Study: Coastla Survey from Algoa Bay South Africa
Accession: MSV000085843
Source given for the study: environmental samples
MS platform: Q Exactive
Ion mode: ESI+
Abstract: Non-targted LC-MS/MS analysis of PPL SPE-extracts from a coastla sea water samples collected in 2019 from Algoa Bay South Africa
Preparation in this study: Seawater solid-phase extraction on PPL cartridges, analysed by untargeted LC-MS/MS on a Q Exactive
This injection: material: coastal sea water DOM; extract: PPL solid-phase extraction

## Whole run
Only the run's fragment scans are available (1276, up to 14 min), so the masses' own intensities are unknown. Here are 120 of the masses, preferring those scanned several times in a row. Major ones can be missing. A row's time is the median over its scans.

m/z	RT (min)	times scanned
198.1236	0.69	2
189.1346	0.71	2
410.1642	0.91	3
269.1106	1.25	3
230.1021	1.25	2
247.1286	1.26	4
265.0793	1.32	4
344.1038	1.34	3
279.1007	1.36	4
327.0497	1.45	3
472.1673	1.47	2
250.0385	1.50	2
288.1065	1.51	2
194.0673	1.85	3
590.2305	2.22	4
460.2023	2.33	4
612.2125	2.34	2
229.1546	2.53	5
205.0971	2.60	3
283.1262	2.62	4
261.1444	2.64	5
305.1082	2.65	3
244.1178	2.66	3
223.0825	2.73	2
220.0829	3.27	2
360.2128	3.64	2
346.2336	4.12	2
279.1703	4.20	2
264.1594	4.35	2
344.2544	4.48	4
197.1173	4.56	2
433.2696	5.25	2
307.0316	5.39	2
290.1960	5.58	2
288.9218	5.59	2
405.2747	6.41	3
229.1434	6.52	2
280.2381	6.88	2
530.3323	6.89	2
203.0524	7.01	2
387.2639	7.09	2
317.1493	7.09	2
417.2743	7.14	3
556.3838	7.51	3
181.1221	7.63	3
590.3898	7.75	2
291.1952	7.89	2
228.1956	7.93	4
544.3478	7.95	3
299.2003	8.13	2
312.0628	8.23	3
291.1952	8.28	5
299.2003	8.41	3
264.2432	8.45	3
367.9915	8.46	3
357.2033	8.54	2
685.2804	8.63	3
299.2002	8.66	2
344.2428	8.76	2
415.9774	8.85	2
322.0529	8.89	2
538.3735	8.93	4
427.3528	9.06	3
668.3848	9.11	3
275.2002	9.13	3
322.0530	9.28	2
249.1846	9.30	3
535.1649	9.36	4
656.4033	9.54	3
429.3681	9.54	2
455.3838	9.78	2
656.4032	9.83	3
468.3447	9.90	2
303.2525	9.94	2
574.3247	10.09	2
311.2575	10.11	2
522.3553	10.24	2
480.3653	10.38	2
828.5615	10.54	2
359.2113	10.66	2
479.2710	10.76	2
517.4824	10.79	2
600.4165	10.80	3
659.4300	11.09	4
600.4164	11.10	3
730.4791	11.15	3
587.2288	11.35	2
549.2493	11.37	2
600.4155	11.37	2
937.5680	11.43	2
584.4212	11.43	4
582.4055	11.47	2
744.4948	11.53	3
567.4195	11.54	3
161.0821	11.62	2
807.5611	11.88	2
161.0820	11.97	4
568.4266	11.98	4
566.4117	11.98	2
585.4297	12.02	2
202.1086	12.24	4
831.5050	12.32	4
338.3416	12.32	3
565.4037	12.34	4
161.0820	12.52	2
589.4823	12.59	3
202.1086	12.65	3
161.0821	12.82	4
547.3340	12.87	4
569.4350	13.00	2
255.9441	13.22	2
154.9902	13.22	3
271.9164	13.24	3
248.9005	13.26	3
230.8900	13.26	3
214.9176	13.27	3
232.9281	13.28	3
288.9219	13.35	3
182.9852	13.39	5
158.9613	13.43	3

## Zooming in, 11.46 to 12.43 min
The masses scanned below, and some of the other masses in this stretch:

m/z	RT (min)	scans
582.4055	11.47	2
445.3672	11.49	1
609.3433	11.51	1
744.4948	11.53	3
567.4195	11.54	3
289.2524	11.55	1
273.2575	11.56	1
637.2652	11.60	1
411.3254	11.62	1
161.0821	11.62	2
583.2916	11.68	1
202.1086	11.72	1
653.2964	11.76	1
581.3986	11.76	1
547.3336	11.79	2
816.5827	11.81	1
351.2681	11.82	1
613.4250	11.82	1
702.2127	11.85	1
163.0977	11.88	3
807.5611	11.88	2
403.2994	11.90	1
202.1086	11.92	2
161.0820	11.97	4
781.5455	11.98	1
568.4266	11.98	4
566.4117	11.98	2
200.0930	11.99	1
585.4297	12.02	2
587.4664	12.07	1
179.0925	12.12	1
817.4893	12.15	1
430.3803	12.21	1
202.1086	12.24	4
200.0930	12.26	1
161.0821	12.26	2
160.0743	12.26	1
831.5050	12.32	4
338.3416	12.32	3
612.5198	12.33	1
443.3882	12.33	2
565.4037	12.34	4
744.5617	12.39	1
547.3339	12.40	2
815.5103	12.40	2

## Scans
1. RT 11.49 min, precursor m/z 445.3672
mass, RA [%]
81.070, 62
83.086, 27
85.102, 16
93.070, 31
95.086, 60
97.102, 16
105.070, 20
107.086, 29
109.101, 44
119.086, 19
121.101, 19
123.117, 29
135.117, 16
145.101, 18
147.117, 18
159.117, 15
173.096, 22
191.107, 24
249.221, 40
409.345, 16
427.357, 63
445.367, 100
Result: Ion formula C29H49O3+; adduct and structure open.
Chance of each structure for C29H48O3 [M+H]+:
- CCC(CCC(C)C1CCC2C3CC(O)(O)C4=CC(=O)CCC4(C)C3CCC12C)C(C)C (in silico): 0.10
- CCC(CCC(C)C1CCC2C3CC(OO)C4=CC(=O)CCC4(C)C3CCC12C)C(C)C: 0.09
- CCC(CCC(C)C1CCC2C1(C)CCC1C23C=CC2(CC(O)CCC12C)OO3)C(C)C: 0.05
- not listed: 0.76
Peaks:
- 445.367: precursor
- 427.357: C29H47O2+ loss of H2O
- 249.221: C17H29O+
- 191.107: C12H15O2+
- 173.096: C12H13O+
- 159.117: C12H15+
- 147.117: C11H15+
- 145.101: C11H13+
- 135.117: C10H15+
- 123.117: C9H15+
- 121.101: C9H13+
- 119.086: C9H11+
- 109.101: C8H13+
- 107.086: C8H11+
- 105.070: C8H9+
- 97.102: C7H13+
- 95.086: C7H11+
- 93.070: C7H9+
- 85.102: C6H13+
- 83.086: C6H11+
- 81.070: C6H9+

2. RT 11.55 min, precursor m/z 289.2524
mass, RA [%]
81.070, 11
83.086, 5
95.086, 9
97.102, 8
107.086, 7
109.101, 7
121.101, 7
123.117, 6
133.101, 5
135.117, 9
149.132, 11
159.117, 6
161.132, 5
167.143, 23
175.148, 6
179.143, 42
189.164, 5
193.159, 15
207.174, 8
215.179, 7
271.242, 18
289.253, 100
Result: Ion formula C20H33O+; adduct and structure open.
Peaks:
- 289.253: precursor
- 271.242: C20H31+ loss of H2O
- 215.179: C16H23+ loss of C4H10O
- 207.174: C14H23O+ loss of C6H10
- 193.159: C13H21O+ loss of C7H12
- 189.164: C14H21+
- 179.143: C12H19O+
- 175.148: C13H19+
- 167.143: C11H19O+
- 161.132: C12H17+
- 159.117: C12H15+
- 149.132: C11H17+
- 135.117: C10H15+
- 133.101: C10H13+
- 123.117: C9H15+
- 121.101: C9H13+
- 109.101: C8H13+
- 107.086: C8H11+
- 97.102: C7H13+
- 95.086: C7H11+
- 83.086: C6H11+
- 81.070: C6H9+

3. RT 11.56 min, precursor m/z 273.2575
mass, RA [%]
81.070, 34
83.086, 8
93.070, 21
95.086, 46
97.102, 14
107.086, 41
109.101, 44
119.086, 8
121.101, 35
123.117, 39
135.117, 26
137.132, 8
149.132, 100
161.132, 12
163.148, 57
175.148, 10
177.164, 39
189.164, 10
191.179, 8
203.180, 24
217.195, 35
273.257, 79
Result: Ion formula C20H33+; adduct and structure open.
Peaks:
- 273.257: precursor
- 217.195: C16H25+ loss of C4H8
- 203.180: C15H23+ loss of C5H10
- 191.179: C14H23+ loss of C6H10
- 189.164: C14H21+ loss of C6H12
- 177.164: C13H21+ loss of C7H12
- 175.148: C13H19+ loss of C7H14
- 163.148: C12H19+
- 161.132: C12H17+
- 149.132: C11H17+
- 137.132: C10H17+
- 135.117: C10H15+
- 123.117: C9H15+
- 121.101: C9H13+
- 119.086: C9H11+
- 109.101: C8H13+
- 107.086: C8H11+
- 97.102: C7H13+
- 95.086: C7H11+
- 93.070: C7H9+
- 83.086: C6H11+
- 81.070: C6H9+

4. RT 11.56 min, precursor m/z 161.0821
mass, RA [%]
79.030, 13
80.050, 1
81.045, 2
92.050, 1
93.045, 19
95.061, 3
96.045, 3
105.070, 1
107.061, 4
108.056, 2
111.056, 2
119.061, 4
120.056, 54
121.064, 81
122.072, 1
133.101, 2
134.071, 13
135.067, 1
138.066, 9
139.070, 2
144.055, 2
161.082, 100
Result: Ion formula C8H9N4+; adduct and structure open.
Peaks:
- 161.082: precursor
- 134.071: C7H8N3+ loss of HCN
- 121.064: C6H7N3+•
- 120.056: C6H6N3+ loss of C2H3N
- 119.061: C7H7N2+ loss of CH2N2
- 107.061: C6H7N2+ loss of C2H2N2
- 93.045: C5H5N2+ loss of C3H4N2
- 79.030: C4H3N2+ loss of C4H6N2

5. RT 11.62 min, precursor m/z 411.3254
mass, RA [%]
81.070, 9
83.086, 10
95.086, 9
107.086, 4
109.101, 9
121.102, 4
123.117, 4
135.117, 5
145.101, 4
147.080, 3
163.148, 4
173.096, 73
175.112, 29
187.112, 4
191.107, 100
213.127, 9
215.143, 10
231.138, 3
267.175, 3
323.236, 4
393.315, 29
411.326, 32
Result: Ion formula C28H43O2+; adduct and structure open. Class: Steroids and steroid derivatives.
Peaks:
- 411.326: precursor
- 393.315: C28H41O+ loss of H2O
- 215.143: C15H19O+
- 213.127: C15H17O+
- 191.107: C12H15O2+
- 175.112: C12H15O+
- 173.096: C12H13O+
- 135.117: C10H15+
- 121.102: C9H13+
- 109.101: C8H13+
- 107.086: C8H11+
- 95.086: C7H11+
- 83.086: C6H11+
- 81.070: C6H9+

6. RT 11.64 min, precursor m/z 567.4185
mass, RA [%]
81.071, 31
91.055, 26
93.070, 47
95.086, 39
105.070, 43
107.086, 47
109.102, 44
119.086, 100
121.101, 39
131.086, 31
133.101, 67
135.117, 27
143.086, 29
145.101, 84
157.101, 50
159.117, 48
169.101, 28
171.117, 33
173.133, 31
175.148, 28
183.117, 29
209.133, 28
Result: Ion formula C40H55O2+; adduct and structure open. Class: Prenol lipids.
Peaks:
- 209.133: C16H17+
- 183.117: C14H15+
- 175.148: C13H19+
- 173.133: C13H17+
- 171.117: C13H15+
- 169.101: C13H13+
- 159.117: C12H15+
- 157.101: C12H13+
- 145.101: C11H13+
- 143.086: C11H11+
- 135.117: C10H15+
- 133.101: C10H13+
- 131.086: C10H11+
- 121.101: C9H13+
- 119.086: C9H11+
- 109.102: C8H13+
- 107.086: C8H11+
- 105.070: C8H9+
- 95.086: C7H11+
- 93.070: C7H9+
- 91.055: C7H7+
- 81.071: C6H9+

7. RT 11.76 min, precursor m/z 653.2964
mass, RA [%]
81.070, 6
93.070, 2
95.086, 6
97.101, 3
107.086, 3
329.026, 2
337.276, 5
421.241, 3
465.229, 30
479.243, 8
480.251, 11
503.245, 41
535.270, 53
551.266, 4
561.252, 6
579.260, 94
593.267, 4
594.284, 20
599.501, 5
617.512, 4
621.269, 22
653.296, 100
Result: Likely formula C37H40N4O7 ([M+H]+, ion C37H41N4O7+). Class: Tetrapyrroles and derivatives.
Chance of each structure for C37H40N4O7 [M+H]+:
- C=Cc1c(C)c2cc3nc(c4c5nc(cc6[nH]c(cc1[nH]2)c(C)c6CC)C(C)=C5C(=O)OC4(OC)C(=O)OC)C(CCC(=O)OC)C3C: 0.30
- C=Cc1c2[nH]c(c1C)C=C1N=C(C(=C(O)C(=O)OC)C3=NC(=CC4=NC(=C2)C(C)=C4CC)C(C)=C3C(=O)OC)C(CCC(=O)OC)C1C: 0.24
- CCC1=C(C=O)c2cc3[nH]c(cc4nc(c5c6[nH]c(cc1n2)c(C)c6C(=O)C5(OC)C(=O)OC)C(CCC(=O)OC)C4C)c(C)c3CC (in silico): 0.03
- not listed: 0.43
Peaks:
- 653.296: precursor
- 579.260: C34H35N4O5+ loss of C3H6O2
- 551.266: C33H35N4O4+
- 480.251: C27H34N3O5+
- 95.086: C7H11+
- 81.070: C6H9+

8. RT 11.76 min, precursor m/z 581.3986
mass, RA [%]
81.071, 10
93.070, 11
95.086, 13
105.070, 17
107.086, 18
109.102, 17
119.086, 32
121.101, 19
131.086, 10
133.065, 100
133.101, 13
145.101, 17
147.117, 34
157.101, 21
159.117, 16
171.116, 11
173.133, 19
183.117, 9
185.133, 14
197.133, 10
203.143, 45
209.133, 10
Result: Likely formula C40H52O3 ([M+H]+, ion C40H53O3+). Class: Prenol lipids.
Chance of each structure for C40H52O3 [M+H]+:
- Phoenicoxanthin, CC(C=CC=C(C)C=CC1=C(C)C(=O)CCC1(C)C)=CC=CC=C(C)C=CC=C(C)C=CC1=C(C)C(=O)C(O)CC1(C)C: 0.15
- not listed: 0.85
Peaks:
- 209.133: C16H17+
- 203.143: C14H19O+
- 197.133: C15H17+
- 185.133: C14H17+
- 183.117: C14H15+
- 173.133: C13H17+
- 171.116: C13H15+
- 159.117: C12H15+
- 157.101: C12H13+
- 147.117: C11H15+
- 145.101: C11H13+
- 133.101: C10H13+
- 133.065: C9H9O+
- 131.086: C10H11+
- 121.101: C9H13+
- 119.086: C9H11+
- 109.102: C8H13+
- 107.086: C8H11+
- 105.070: C8H9+
- 95.086: C7H11+
- 93.070: C7H9+
- 81.071: C6H9+

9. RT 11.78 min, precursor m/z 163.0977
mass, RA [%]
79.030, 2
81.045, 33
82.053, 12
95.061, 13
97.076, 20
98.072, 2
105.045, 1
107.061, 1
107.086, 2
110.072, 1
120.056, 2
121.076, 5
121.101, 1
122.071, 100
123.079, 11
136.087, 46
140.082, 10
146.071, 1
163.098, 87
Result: Ion formula C8H11N4+; adduct and structure open.
Peaks:
- 163.098: precursor
- 136.087: C7H10N3+ loss of HCN
- 123.079: C6H9N3+•
- 122.071: C6H8N3+ loss of C2H3N
- 121.076: C7H9N2+ loss of CH2N2
- 97.076: C5H9N2+ loss of C3H2N2
- 95.061: C5H7N2+ loss of C3H4N2
- 81.045: C4H5N2+ loss of C4H6N2

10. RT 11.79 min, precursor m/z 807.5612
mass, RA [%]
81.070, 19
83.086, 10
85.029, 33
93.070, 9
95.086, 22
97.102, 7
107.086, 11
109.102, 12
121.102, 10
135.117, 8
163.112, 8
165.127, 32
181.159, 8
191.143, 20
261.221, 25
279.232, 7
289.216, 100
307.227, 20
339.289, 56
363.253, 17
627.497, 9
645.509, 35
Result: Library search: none. Formula: undetermined. Mass differences fit C6H10O5 to 645.509. By mass alone: 165.127 C11H17O+, 163.112 C11H15O+, 135.117 C10H15+, 121.102 C9H13+, 109.102 C8H13+, 107.086 C8H11+, 97.102 C7H13+, 95.086 C7H11+, 93.070 C7H9+, 85.029 C4H5O2+, 83.086 C6H11+, 81.070 C6H9+.

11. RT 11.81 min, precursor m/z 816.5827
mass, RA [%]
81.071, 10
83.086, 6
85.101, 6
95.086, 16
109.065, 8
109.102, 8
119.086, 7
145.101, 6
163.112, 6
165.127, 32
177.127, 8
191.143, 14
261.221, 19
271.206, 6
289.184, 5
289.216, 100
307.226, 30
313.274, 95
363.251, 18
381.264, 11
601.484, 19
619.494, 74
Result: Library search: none. Formula: undetermined. By mass alone: 165.127 C11H17O+, 163.112 C11H15O+, 145.101 C11H13+, 119.086 C9H11+, 109.102 C8H13+, 109.065 C7H9O+, 95.086 C7H11+, 85.101 C6H13+, 81.071 C6H9+.

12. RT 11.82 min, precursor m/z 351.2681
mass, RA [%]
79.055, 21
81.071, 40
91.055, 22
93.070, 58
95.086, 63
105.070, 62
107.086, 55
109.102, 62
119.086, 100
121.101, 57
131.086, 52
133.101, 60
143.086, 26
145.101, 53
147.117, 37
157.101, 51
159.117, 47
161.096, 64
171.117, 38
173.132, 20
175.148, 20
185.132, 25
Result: Ion formula C25H35O+; adduct and structure open. Class: Prenol lipids.
Peaks:
- 185.132: C14H17+
- 175.148: C13H19+
- 173.132: C13H17+
- 171.117: C13H15+
- 161.096: C11H13O+
- 159.117: C12H15+
- 157.101: C12H13+
- 147.117: C11H15+
- 145.101: C11H13+
- 143.086: C11H11+
- 133.101: C10H13+
- 131.086: C10H11+
- 121.101: C9H13+
- 119.086: C9H11+
- 109.102: C8H13+
- 107.086: C8H11+
- 105.070: C8H9+
- 95.086: C7H11+
- 93.070: C7H9+
- 91.055: C7H7+
- 81.071: C6H9+
- 79.055: C6H7+

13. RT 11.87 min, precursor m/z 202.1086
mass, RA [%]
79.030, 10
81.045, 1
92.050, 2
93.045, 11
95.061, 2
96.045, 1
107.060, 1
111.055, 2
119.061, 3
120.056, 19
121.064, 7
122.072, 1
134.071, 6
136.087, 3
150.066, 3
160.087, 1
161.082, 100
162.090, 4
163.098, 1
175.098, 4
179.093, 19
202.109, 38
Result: Ion formula C10H12N5+; adduct and structure open.
Peaks:
- 202.109: precursor
- 175.098: C9H11N4+ loss of HCN
- 161.082: C8H9N4+ loss of C2H3N
- 134.071: C7H8N3+ loss of C3H4N2
- 120.056: C6H6N3+ loss of C4H6N2
- 93.045: C5H5N2+
- 79.030: C4H3N2+

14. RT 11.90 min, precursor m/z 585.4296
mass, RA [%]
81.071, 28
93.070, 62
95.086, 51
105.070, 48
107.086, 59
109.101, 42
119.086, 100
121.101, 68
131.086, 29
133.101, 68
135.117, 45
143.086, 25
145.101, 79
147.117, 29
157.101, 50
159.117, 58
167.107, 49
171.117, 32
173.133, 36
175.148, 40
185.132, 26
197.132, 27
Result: Tentative: Antheraxanthin (C40H56O3, [M+H]+), CC(C=CC=C(C)C=CC1=C(C)CC(O)CC1(C)C)=CC=CC=C(C)C=CC=C(C)C=CC12OC1(C)CC(O)CC2(C)C, or a close isomer. Class: Prenol lipids.
Peaks:
- 197.132: C15H17+
- 185.132: C14H17+
- 175.148: C13H19+
- 173.133: C13H17+
- 171.117: C13H15+
- 159.117: C12H15+
- 157.101: C12H13+
- 147.117: C11H15+
- 145.101: C11H13+
- 143.086: C11H11+
- 135.117: C10H15+
- 133.101: C10H13+
- 131.086: C10H11+
- 121.101: C9H13+
- 119.086: C9H11+
- 109.101: C8H13+
- 107.086: C8H11+
- 105.070: C8H9+
- 95.086: C7H11+
- 93.070: C7H9+

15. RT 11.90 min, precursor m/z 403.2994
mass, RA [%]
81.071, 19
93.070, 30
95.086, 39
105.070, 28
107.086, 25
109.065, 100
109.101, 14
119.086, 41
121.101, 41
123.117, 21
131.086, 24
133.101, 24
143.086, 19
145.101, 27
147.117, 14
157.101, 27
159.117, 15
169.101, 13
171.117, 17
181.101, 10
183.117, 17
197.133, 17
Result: Formula only (level 4): ion C29H39O+; adduct uncertain.
Peaks:
- 197.133: C15H17+
- 183.117: C14H15+
- 181.101: C14H13+
- 171.117: C13H15+
- 169.101: C13H13+
- 159.117: C12H15+
- 157.101: C12H13+
- 147.117: C11H15+
- 145.101: C11H13+
- 143.086: C11H11+
- 133.101: C10H13+
- 131.086: C10H11+
- 123.117: C9H15+
- 121.101: C9H13+
- 119.086: C9H11+
- 109.101: C8H13+
- 109.065: C7H9O+
- 107.086: C8H11+
- 105.070: C8H9+
- 95.086: C7H11+
- 93.070: C7H9+
- 81.071: C6H9+

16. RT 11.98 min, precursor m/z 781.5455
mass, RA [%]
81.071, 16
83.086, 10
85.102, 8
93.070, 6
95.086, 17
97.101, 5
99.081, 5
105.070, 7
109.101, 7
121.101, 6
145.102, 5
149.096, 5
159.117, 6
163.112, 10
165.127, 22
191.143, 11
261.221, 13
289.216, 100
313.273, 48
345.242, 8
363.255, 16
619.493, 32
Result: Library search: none. Formula: undetermined. Mass differences fit C6H10O5 to 619.493. By mass alone: 163.112 C11H15O+, 159.117 C12H15+, 121.101 C9H13+, 109.101 C8H13+, 105.070 C8H9+, 97.101 C7H13+, 95.086 C7H11+, 93.070 C7H9+, 85.102 C6H13+, 83.086 C6H11+.

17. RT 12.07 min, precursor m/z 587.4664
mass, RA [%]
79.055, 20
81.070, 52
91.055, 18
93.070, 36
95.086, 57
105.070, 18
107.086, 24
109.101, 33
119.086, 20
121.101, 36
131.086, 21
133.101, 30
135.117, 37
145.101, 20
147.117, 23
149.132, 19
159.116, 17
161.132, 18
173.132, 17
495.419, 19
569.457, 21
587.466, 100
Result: Ion formula probably C37H63O5+. Class: Glycerolipids.
Peaks:
- 587.466: precursor
- 569.457: C37H61O4+ loss of H2O
- 495.419: C34H55O2+ loss of C3H8O3
- 173.132: C13H17+
- 161.132: C12H17+
- 159.116: C12H15+
- 149.132: C11H17+
- 147.117: C11H15+
- 145.101: C11H13+
- 135.117: C10H15+
- 133.101: C10H13+
- 131.086: C10H11+
- 121.101: C9H13+
- 119.086: C9H11+
- 109.101: C8H13+
- 107.086: C8H11+
- 105.070: C8H9+
- 95.086: C7H11+
- 93.070: C7H9+
- 91.055: C7H7+
- 81.070: C6H9+
- 79.055: C6H7+

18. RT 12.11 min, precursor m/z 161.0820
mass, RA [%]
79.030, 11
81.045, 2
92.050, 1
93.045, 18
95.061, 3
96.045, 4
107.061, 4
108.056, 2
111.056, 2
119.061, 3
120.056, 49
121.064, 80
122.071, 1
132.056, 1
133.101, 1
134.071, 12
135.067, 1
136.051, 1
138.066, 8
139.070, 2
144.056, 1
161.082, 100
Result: Ion formula C8H9N4+; adduct and structure open.
Peaks:
- 161.082: precursor
- 134.071: C7H8N3+ loss of HCN
- 121.064: C6H7N3+•
- 120.056: C6H6N3+ loss of C2H3N
- 107.061: C6H7N2+ loss of C2H2N2
- 93.045: C5H5N2+ loss of C3H4N2
- 79.030: C4H3N2+ loss of C4H6N2

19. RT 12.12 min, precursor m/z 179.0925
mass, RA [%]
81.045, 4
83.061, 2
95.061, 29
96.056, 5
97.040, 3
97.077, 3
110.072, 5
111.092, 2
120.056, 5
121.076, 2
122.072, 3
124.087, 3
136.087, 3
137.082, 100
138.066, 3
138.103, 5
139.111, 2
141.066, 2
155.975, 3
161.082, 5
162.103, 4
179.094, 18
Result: Ion formula C8H11N4O+; adduct and structure open.
Peaks:
- 179.094: precursor
- 161.082: C8H9N4+ loss of H2O
- 137.082: C6H9N4+ loss of C2H2O
- 120.056: C6H6N3+ loss of C2H5NO
- 110.072: C5H8N3+ loss of C3H3NO
- 96.056: C4H6N3+ loss of C4H5NO
- 95.061: C5H7N2+ loss of C3H4N2O

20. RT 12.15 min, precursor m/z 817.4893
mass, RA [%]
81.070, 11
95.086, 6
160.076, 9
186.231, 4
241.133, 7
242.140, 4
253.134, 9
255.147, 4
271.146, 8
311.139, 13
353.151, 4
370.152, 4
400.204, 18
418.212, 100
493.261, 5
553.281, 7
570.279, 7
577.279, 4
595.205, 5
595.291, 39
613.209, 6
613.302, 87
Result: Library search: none. Formula: undetermined. By mass alone: 95.086 C7H11+, 81.070 C6H9+.

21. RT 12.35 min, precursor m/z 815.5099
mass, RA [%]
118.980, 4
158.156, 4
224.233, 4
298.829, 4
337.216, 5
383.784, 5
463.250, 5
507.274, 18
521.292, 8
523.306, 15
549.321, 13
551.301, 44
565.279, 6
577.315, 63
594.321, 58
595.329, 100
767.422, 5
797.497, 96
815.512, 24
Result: Likely formula C51H66N4O5 ([M+H]+, ion C51H67N4O5+). Class: Tetrapyrroles and derivatives.
Peaks:
- 815.512: precursor
- 595.329: C36H43N4O4+
- 551.301: C34H39N4O3+
- 549.321: C35H41N4O2+
- 521.292: C33H37N4O2+
- 507.274: C29H37N3O5+•
- 337.216: C23H29O2+

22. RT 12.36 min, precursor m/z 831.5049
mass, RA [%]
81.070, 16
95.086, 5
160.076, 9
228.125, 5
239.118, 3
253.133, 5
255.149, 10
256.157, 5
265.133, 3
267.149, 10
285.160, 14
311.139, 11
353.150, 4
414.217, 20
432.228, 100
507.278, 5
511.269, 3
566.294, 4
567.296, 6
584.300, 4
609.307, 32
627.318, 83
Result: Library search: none. Formula: undetermined. By mass alone: 95.086 C7H11+, 81.070 C6H9+.

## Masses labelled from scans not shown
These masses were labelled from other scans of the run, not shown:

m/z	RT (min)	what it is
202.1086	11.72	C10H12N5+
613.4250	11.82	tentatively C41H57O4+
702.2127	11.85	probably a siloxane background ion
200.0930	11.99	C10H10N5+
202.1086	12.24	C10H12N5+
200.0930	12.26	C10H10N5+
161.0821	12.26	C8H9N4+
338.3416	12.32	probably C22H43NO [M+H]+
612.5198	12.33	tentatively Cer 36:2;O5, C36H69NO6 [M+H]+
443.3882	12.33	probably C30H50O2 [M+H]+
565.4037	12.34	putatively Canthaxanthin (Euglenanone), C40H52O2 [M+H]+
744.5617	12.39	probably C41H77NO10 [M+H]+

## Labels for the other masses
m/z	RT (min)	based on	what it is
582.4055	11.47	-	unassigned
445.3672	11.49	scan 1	C29H49O3+
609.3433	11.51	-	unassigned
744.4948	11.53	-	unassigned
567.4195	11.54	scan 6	C40H55O2+
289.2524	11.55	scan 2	C20H33O+
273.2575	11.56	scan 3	C20H33+
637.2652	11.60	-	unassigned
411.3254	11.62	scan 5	C28H43O2+
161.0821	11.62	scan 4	C8H9N4+
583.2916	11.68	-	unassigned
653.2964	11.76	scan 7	probably C37H40N4O7 [M+H]+
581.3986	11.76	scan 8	probably C40H52O3 [M+H]+
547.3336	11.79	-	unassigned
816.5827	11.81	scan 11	unassigned
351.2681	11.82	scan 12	C25H35O+
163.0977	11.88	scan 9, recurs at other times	C8H11N4+ (perhaps background, or a peak's tail)
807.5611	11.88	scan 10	unassigned
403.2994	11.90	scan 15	C29H39O+
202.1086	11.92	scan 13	C10H12N5+
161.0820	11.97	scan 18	C8H9N4+
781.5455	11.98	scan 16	unassigned
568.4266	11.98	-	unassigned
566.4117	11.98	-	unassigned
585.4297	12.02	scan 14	tentatively Antheraxanthin or an isomer, C40H56O3 [M+H]+
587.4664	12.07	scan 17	tentatively C37H63O5+
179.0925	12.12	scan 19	C8H11N4O+
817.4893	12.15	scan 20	unassigned
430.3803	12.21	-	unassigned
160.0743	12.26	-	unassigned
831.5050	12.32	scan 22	unassigned
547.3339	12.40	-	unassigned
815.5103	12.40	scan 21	probably C51H66N4O5 [M+H]+